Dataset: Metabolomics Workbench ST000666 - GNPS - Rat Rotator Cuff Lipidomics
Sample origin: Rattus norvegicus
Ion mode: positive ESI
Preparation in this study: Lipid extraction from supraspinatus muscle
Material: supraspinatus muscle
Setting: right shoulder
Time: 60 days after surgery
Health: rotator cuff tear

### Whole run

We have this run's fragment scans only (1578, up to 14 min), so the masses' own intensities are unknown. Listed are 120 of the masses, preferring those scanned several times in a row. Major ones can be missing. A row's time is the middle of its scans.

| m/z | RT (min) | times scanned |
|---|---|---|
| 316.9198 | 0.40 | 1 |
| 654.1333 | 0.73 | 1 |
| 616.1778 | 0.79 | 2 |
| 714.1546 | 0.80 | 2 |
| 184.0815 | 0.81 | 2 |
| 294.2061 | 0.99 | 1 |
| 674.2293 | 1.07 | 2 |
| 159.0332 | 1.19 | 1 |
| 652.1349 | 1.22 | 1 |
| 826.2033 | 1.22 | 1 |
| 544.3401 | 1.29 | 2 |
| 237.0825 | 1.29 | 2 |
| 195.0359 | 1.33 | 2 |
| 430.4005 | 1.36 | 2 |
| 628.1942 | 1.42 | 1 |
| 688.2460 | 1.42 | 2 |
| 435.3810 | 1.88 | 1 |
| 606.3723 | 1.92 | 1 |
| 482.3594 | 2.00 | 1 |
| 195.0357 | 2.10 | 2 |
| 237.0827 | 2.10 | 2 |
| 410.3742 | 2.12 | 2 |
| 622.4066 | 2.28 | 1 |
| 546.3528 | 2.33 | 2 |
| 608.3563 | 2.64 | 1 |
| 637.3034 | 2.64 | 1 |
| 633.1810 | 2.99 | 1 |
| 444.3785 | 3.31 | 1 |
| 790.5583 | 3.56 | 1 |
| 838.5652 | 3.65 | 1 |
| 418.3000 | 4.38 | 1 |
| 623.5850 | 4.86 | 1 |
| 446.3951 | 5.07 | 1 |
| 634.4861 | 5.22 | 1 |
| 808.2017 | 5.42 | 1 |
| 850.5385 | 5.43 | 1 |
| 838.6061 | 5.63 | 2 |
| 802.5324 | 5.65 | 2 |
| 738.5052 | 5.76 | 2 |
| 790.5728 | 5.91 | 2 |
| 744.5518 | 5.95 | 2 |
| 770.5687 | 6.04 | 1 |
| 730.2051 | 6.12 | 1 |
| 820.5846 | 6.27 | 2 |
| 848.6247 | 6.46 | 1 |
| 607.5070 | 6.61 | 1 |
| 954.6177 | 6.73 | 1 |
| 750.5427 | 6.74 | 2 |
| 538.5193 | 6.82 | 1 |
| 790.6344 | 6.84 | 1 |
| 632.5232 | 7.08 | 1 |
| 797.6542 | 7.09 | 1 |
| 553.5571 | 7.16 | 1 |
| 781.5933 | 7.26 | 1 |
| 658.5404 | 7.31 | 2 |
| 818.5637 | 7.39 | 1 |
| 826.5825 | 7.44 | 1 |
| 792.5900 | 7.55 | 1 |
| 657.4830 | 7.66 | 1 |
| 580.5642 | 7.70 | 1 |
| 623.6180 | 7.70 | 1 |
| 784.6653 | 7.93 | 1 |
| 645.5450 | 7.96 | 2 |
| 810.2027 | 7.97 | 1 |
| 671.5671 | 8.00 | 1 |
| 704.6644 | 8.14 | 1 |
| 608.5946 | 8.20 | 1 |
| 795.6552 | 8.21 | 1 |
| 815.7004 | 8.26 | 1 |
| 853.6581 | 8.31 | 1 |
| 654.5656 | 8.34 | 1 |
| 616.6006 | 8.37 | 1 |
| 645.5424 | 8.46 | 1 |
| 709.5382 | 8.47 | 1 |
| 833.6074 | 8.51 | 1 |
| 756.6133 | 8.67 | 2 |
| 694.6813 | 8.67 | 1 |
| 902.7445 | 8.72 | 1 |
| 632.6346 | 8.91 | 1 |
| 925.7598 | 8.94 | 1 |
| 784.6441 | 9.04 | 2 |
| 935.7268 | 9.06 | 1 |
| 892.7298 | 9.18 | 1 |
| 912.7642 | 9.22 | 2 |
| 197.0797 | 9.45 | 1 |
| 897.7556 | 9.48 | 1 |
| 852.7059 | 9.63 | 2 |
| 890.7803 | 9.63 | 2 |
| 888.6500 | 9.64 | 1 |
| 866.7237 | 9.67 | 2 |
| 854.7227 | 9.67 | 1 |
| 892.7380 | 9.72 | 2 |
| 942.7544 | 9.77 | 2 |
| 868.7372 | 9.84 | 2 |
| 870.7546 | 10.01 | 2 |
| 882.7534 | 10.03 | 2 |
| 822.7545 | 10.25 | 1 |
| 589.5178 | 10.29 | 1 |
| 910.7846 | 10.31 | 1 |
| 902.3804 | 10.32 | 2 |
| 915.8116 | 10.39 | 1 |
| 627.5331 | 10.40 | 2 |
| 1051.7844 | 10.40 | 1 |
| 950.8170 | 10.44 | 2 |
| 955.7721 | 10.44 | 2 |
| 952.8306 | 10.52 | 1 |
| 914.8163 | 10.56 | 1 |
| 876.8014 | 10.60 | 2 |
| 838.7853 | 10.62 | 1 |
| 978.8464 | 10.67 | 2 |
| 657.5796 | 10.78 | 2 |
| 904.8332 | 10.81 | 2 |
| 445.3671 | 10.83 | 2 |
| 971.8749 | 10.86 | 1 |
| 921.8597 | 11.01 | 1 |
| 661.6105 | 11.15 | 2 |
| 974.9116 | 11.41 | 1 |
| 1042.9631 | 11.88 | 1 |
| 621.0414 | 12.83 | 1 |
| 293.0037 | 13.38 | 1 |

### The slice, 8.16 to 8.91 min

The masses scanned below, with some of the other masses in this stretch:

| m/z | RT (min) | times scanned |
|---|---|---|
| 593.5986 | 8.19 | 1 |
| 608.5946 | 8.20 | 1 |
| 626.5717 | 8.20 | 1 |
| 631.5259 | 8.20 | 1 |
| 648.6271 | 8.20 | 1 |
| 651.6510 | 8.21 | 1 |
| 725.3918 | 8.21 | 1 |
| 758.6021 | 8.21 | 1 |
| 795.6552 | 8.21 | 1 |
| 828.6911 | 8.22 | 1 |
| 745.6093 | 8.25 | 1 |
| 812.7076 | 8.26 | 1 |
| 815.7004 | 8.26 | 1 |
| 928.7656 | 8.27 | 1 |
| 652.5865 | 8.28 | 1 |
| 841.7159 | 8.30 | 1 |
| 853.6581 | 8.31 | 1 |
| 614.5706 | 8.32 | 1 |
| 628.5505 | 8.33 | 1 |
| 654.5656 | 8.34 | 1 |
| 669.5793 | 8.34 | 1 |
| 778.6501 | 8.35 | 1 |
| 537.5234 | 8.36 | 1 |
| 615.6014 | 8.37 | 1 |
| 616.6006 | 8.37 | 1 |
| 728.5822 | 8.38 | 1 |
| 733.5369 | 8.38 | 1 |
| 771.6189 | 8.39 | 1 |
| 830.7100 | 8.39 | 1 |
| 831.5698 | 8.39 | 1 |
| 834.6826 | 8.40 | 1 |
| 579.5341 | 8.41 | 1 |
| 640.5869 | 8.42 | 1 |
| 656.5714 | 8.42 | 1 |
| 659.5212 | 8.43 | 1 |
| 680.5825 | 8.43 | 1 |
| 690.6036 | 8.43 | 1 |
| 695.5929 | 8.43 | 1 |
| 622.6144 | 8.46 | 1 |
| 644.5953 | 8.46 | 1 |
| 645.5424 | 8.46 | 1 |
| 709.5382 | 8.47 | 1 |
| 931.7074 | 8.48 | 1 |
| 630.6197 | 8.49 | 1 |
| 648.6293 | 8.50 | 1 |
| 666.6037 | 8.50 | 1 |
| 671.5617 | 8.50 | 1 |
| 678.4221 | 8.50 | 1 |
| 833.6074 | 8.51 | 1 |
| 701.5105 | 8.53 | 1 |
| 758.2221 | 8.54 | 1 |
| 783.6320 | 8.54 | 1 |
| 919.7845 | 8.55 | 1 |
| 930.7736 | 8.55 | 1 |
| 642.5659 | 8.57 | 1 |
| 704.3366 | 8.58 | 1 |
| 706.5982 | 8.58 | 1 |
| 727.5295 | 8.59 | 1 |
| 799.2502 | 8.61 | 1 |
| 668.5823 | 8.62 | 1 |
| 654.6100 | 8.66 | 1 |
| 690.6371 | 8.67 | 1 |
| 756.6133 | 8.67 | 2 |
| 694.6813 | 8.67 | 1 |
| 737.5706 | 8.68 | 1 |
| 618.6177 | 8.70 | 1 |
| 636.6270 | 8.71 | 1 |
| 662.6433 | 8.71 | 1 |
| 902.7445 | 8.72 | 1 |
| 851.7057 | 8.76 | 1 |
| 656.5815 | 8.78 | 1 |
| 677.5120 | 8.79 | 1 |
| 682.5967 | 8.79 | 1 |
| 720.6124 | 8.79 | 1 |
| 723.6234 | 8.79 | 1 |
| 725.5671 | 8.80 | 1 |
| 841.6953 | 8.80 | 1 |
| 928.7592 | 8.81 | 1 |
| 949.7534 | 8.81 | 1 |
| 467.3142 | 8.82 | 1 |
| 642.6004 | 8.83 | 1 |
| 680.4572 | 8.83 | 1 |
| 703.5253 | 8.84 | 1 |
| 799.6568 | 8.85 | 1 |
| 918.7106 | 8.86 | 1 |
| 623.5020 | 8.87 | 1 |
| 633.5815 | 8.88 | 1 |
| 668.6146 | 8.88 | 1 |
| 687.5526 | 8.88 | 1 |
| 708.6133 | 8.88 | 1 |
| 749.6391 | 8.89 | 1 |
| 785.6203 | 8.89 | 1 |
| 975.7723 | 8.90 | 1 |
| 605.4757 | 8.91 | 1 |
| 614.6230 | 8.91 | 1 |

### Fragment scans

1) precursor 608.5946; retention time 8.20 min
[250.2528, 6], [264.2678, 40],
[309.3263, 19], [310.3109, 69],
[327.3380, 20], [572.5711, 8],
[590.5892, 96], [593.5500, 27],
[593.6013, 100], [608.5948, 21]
Tentative composition C39H78NO3+. A better scan would help confirm this. Confidence 0.79.

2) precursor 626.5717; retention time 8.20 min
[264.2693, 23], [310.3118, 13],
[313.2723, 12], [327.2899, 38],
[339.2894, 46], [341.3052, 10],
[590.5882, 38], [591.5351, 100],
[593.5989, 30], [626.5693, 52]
Composition C38H76NO5+; not identified further. Confidence 1.00. Class: Glycerolipids.

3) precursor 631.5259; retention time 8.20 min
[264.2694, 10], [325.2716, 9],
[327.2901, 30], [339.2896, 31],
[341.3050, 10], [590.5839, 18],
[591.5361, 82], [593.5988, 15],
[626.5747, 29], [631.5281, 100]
Tentative composition C38H72NaO5+.

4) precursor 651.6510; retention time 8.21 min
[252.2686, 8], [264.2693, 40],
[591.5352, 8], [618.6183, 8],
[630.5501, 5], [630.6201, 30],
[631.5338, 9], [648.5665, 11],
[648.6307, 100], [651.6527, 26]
Formula candidates: C40H83N4O2+ 0.13.

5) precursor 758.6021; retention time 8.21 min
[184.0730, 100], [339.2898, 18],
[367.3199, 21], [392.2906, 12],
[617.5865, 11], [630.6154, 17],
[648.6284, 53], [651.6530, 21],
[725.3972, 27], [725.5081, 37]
Tentative composition C43H85NO7P+. Confidence 0.60.

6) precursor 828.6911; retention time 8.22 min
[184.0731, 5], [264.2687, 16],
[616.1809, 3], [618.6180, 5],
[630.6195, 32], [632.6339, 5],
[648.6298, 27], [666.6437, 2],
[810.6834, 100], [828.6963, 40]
Likely formula C48H93NO9 ([M+H]+, ion C48H94NO9+). Confidence 1.00.

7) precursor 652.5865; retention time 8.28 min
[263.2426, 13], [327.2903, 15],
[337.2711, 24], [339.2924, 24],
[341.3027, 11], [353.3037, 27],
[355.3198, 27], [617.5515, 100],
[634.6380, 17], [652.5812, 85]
Precursor ion composition C40H78NO5+; no structure assigned.

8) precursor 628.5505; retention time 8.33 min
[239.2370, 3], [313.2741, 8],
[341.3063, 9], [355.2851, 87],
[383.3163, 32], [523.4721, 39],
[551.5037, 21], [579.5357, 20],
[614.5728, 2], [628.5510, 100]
Likely formula C37H70O6 ([M+NH4]+, ion C37H74NO6+). Confidence 0.98. Class: Glycerolipids.

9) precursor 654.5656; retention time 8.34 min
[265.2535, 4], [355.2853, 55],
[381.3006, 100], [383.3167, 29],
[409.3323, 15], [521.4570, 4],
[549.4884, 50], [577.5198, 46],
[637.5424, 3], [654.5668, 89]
Assigned ions: 381.3006 C23H41O4+, 355.2853 C21H39O4+. triacylglycerol; TG 36:1; C39H72O6; [M+NH4]+.

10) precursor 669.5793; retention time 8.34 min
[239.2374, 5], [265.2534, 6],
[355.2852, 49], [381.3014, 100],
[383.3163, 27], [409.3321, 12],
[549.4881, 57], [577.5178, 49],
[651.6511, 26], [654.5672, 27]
Formula candidates: C44H77O4+ 0.42.

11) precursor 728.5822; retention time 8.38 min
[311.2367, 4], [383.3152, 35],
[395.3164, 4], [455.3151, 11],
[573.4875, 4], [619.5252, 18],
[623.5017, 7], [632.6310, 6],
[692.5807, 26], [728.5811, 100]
Fragment formulas: 623.5017 C41H67O4+, 455.3151 C29H43O4+, 383.3152 C23H43O4+. Likely formula C45H74O6 ([M+NH4]+, ion C45H78NO6+). Confidence 0.73.

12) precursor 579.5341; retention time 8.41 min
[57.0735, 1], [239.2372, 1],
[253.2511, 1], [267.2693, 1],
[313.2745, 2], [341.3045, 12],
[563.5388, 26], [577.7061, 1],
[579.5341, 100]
Level 4: C37H71O4+.

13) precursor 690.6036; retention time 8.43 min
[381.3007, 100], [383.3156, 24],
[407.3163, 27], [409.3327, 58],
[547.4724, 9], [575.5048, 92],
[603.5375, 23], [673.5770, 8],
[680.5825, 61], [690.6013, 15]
Composition C43H80NO5+; not identified further. Confidence 0.91.

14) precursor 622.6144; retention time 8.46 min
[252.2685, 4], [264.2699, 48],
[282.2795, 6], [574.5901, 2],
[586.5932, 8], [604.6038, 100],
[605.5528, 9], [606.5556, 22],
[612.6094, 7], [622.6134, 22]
Fragments are those of a ceramide. Mass fits Cer 18:1;O2/22:0, C40H79NO3, as [M+H]+. Double-bond positions are not determined.

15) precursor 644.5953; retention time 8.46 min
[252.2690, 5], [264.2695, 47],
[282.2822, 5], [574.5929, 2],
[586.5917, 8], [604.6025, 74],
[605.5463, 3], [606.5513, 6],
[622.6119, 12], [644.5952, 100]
Comes out with scan 14, and the two masses fit one molecule, C40H79NO3, as [M+H]+ there and [M+Na]+ here. That would make the ion C40H79NNaO3+.

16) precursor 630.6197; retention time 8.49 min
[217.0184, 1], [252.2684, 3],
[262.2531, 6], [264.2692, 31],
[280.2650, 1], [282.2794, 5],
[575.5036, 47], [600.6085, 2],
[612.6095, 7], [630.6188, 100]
Tentative composition C42H80NO2+.

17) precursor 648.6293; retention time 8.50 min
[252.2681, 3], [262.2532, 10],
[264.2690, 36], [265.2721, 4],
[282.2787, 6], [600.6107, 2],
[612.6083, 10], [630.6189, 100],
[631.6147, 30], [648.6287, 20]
Lipid: Cer 18:1;O2/24:1 (C42H81NO3, [M+H]+). Double-bond positions are not determined.

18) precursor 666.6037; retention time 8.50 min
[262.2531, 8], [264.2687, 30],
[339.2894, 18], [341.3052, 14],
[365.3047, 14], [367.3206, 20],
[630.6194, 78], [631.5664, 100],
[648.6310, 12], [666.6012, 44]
Composition C41H80NO5+; not identified further. Confidence 0.99.

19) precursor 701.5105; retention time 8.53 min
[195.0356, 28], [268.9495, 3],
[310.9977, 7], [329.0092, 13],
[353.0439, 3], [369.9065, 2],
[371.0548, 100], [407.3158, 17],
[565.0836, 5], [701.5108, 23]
Formula candidates: C39H74O8P+ 0.82. The first would be C39H73O8P as [M+H]+.

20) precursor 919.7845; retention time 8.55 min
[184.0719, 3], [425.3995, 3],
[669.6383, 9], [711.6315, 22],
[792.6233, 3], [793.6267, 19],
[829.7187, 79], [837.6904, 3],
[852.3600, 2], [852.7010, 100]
Fragments: 829.7187 C48H98N2O6P+, 669.6383 C42H85O5+. Tentative composition C52H108N2O8P+.

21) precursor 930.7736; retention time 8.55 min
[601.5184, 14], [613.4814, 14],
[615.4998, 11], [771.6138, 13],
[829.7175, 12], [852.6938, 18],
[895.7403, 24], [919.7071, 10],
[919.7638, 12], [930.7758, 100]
Composition C57H104NO8+; not identified further. Confidence 0.94. Class: Glycerolipids.

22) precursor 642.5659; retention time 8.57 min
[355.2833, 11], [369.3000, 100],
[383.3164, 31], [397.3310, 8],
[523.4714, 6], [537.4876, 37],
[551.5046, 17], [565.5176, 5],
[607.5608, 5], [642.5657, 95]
Composition C38H76NO6+; not identified further. Confidence 1.00. Class: Glycerolipids.

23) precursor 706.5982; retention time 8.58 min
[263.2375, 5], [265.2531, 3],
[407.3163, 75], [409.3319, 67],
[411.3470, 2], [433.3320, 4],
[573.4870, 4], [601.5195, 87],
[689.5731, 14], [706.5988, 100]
Composition C43H80NO6+; not identified further. Confidence 1.00. Class: Glycerolipids.

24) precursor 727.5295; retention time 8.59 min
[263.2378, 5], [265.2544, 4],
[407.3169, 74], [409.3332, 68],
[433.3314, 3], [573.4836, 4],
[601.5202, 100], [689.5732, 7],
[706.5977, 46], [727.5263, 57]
Tentative composition C43H76KO6+.

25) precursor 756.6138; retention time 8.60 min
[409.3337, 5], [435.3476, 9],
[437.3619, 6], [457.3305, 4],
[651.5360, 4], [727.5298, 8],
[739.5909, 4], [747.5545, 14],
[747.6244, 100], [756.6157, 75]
Tentative composition C47H82NO6+. A better scan would help confirm this. Much of the strong signal is not assigned to this ion.

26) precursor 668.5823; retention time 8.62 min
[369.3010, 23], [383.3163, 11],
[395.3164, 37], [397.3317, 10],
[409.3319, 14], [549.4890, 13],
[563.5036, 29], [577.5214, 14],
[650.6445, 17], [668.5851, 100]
Tentative composition C40H78NO6+.

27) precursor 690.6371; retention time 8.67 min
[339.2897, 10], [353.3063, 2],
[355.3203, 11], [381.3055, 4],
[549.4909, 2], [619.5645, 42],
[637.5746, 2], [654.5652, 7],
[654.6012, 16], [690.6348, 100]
Tentatively the lipid Cer 42:0;O3 (C42H85NO4, [M+Na]+). Another ion of the same compound would help confirm this. Confidence 0.69.

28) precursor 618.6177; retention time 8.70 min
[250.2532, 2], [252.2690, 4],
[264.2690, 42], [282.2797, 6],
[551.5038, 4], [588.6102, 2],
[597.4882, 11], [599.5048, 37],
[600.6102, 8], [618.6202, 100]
Composition C41H80NO2+; not identified further. Confidence 0.99. Class: Sphingolipids.

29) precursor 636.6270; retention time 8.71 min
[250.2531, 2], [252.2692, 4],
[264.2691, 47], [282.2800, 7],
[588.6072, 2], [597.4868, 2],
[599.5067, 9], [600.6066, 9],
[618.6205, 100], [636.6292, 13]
Fragment formulas: 618.6205 C41H80NO2+, 600.6066 C41H78NO+, 282.2800 C18H36NO+, 264.2691 C18H34N+. ceramide; Cer 18:1;O2/23:0; C41H81NO3; [M+H]+.

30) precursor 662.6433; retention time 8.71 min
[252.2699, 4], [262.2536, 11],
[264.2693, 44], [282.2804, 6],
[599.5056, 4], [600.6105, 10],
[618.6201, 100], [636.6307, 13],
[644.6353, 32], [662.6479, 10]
[M+H]+ of Cer 18:1;O2/25:1, C43H83NO3 (rule-based lipid annotation). Double-bond positions are not determined.

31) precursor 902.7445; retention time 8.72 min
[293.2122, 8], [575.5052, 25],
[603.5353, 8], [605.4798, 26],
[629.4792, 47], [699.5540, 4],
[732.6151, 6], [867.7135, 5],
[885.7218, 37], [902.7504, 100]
Composition C55H100NO8+; not identified further. Confidence 0.91. Class: Glycerolipids.

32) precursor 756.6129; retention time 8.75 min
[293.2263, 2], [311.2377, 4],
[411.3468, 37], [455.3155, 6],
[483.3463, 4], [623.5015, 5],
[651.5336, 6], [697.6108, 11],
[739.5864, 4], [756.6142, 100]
[M+NH4]+ of TG 44:6, C47H78O6 (rule-based lipid annotation). Sum composition; the individual chains are not resolved.

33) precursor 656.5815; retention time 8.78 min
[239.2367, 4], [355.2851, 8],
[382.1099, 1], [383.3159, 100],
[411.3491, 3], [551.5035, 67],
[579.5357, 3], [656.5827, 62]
Likely formula C39H74O6 ([M+NH4]+, ion C39H78NO6+). Confidence 0.99. Class: Glycerolipids.

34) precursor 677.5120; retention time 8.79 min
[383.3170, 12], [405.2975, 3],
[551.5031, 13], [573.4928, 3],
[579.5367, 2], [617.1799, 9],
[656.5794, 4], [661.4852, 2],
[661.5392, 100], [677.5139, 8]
Appears at about the same time as scan 33, and the two masses fit one molecule, C39H74O6, as [M+NH4]+ there and [M+K]+ here. That would make the ion C39H74KO6+.

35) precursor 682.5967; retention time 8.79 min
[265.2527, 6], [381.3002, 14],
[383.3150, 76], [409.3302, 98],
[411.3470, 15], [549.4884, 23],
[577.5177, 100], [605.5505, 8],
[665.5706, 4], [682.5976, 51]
[M+NH4]+ of TG 38:1, C41H76O6 (rule-based lipid annotation).

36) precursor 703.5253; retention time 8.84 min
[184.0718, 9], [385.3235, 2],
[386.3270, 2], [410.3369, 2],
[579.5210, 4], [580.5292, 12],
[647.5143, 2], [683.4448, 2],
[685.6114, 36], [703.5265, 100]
Elutes with scan 35, and the two masses fit one molecule, C41H76O6, as [M+NH4]+ there and [M+K]+ here. The ion is then C41H76KO6+.

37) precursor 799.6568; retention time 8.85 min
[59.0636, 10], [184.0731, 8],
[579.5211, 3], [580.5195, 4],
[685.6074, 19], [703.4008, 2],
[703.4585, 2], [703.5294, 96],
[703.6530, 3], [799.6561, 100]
Tentative composition C49H87N2O6+. Another ion of the same compound would help confirm this.

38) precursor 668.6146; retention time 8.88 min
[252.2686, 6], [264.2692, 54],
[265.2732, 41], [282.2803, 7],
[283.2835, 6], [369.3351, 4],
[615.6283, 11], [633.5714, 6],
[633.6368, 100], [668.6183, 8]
Composition C41H82NO5+; not identified further. A better scan would help confirm this. Much of the strong signal is not assigned to this ion.

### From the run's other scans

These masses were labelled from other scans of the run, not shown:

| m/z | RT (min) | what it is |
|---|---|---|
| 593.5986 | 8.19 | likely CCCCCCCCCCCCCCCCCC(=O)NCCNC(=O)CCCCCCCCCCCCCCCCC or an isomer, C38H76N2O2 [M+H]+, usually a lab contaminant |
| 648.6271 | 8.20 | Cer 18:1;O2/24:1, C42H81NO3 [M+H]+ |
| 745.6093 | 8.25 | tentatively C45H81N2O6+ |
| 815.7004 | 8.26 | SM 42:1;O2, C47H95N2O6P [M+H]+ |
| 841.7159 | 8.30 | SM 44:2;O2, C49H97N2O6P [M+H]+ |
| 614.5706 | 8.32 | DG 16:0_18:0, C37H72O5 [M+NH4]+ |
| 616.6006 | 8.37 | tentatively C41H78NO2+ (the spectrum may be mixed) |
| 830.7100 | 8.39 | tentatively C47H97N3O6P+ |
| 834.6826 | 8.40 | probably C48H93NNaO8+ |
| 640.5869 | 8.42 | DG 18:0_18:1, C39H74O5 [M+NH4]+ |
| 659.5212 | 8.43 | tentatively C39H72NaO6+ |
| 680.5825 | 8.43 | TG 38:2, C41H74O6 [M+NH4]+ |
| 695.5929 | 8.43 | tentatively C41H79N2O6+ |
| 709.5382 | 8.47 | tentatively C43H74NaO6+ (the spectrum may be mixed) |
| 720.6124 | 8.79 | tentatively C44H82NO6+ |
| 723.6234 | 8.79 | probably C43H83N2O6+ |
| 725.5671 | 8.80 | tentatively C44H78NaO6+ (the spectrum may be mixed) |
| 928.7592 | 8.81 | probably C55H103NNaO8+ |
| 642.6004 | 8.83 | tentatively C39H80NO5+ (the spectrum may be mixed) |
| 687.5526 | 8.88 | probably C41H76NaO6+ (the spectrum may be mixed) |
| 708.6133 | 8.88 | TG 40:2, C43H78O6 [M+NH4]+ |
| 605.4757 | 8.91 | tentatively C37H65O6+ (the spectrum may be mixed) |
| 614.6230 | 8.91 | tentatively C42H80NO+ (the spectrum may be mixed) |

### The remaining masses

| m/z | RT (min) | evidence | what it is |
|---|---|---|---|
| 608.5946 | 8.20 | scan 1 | tentatively C39H78NO3+ |
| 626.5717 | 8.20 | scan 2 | C38H76NO5+ |
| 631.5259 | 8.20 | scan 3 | tentatively C38H72NaO5+ |
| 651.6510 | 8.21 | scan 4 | no label |
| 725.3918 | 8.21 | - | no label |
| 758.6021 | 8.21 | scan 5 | tentatively C43H85NO7P+ |
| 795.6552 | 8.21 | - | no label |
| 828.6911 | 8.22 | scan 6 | probably C48H93NO9 [M+H]+ |
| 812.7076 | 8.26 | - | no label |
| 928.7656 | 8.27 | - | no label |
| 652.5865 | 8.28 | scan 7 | C40H78NO5+ |
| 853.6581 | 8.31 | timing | probably [M+K]+ of the molecule that gives 815.7004 (SM 42:1;O2) |
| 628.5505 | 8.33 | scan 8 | probably C37H70O6 [M+NH4]+ |
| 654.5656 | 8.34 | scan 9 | TG 36:1, C39H72O6 [M+NH4]+ |
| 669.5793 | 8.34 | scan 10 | no label |
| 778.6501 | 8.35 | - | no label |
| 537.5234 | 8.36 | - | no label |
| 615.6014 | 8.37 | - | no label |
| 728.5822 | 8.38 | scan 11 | probably C45H74O6 [M+NH4]+ |
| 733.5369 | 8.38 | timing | probably [M+Na]+ of the molecule that gives 728.5822 (C45H74O6) |
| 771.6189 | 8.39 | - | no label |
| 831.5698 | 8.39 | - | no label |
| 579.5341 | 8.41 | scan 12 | C37H71O4+ |
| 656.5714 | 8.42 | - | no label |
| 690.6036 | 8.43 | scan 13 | C43H80NO5+ |
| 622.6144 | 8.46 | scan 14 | Cer 18:1;O2/22:0, C40H79NO3 [M+H]+ |
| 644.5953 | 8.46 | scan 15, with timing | probably [M+Na]+ of the molecule that gives 622.6144 (Cer 18:1;O2/22:0) |
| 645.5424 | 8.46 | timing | probably [M+Na]+ of the molecule that gives 640.5869 (DG 18:0_18:1) |
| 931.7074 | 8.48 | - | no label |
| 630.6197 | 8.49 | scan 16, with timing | probably [M+H-H2O]+ of the molecule that gives 648.6293 (Cer 18:1;O2/24:1) |
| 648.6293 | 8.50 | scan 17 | Cer 18:1;O2/24:1, C42H81NO3 [M+H]+ |
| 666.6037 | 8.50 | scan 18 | C41H80NO5+ |
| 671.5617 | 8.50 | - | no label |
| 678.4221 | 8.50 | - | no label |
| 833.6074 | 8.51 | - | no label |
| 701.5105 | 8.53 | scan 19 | no label |
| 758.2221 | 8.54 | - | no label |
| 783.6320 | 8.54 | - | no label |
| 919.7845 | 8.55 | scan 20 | tentatively C52H108N2O8P+ |
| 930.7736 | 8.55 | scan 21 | C57H104NO8+ |
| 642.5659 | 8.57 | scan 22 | C38H76NO6+ |
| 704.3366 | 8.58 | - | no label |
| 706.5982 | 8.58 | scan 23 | C43H80NO6+ |
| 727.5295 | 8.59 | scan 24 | tentatively C43H76KO6+ |
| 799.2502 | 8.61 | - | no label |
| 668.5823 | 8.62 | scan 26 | tentatively C40H78NO6+ |
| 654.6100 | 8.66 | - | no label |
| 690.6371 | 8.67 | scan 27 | tentatively Cer 42:0;O3, C42H85NO4 [M+Na]+ |
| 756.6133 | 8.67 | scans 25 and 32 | TG 44:6, C47H78O6 [M+NH4]+ |
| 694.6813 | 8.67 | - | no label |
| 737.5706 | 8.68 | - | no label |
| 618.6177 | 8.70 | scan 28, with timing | probably [M+H-H2O]+ of the molecule that gives 636.6270 (Cer 18:1;O2/23:0) |
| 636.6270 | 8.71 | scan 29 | Cer 18:1;O2/23:0, C41H81NO3 [M+H]+ |
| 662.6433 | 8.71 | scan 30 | Cer 18:1;O2/25:1, C43H83NO3 [M+H]+ |
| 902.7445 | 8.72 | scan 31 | C55H100NO8+ |
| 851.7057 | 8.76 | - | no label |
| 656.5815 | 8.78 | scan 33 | probably C39H74O6 [M+NH4]+ |
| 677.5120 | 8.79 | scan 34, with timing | probably [M+K]+ of the molecule that gives 656.5815 (C39H74O6) |
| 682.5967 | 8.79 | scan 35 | TG 38:1, C41H76O6 [M+NH4]+ |
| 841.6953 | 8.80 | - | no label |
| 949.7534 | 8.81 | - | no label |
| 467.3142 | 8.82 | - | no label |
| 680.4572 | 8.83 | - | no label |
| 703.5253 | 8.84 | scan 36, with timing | probably [M+K]+ of the molecule that gives 682.5967 (TG 38:1) |
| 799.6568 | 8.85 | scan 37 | tentatively C49H87N2O6+ |
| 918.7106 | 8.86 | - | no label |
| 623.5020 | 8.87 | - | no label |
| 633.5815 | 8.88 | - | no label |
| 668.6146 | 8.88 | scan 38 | probably C41H82NO5+ (the spectrum may be mixed) |
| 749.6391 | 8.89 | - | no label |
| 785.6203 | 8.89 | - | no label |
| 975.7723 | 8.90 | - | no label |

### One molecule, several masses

- At 8.26 min, 2 masses probably come from one molecule, SM 42:1;O2 (C47H95N2O6P): 815.7004 [M+H]+ and 853.6581 [M+K]+.
- At 8.38 min, 2 masses probably come from one molecule, C45H74O6: 728.5822 [M+NH4]+ and 733.5369 [M+Na]+.
- At 8.42 min, 2 masses probably come from one molecule, DG 18:0_18:1 (C39H74O5): 640.5869 [M+NH4]+ and 645.5424 [M+Na]+.
- At 8.46 min, 2 masses probably come from one molecule, Cer 18:1;O2/22:0 (C40H79NO3): 622.6144 [M+H]+ and 644.5953 [M+Na]+.
- At 8.50 min, 2 masses probably come from one molecule, Cer 18:1;O2/24:1 (C42H81NO3): 648.6293 [M+H]+ and 630.6197 [M+H-H2O]+.
- At 8.71 min, 2 masses probably come from one molecule, Cer 18:1;O2/23:0 (C41H81NO3): 636.6270 [M+H]+ and 618.6177 [M+H-H2O]+.
- At 8.78 min, 2 masses probably come from one molecule, C39H74O6: 656.5815 [M+NH4]+ and 677.5120 [M+K]+.
- At 8.79 min, 2 masses probably come from one molecule, TG 38:1 (C41H76O6): 682.5967 [M+NH4]+ and 703.5253 [M+K]+.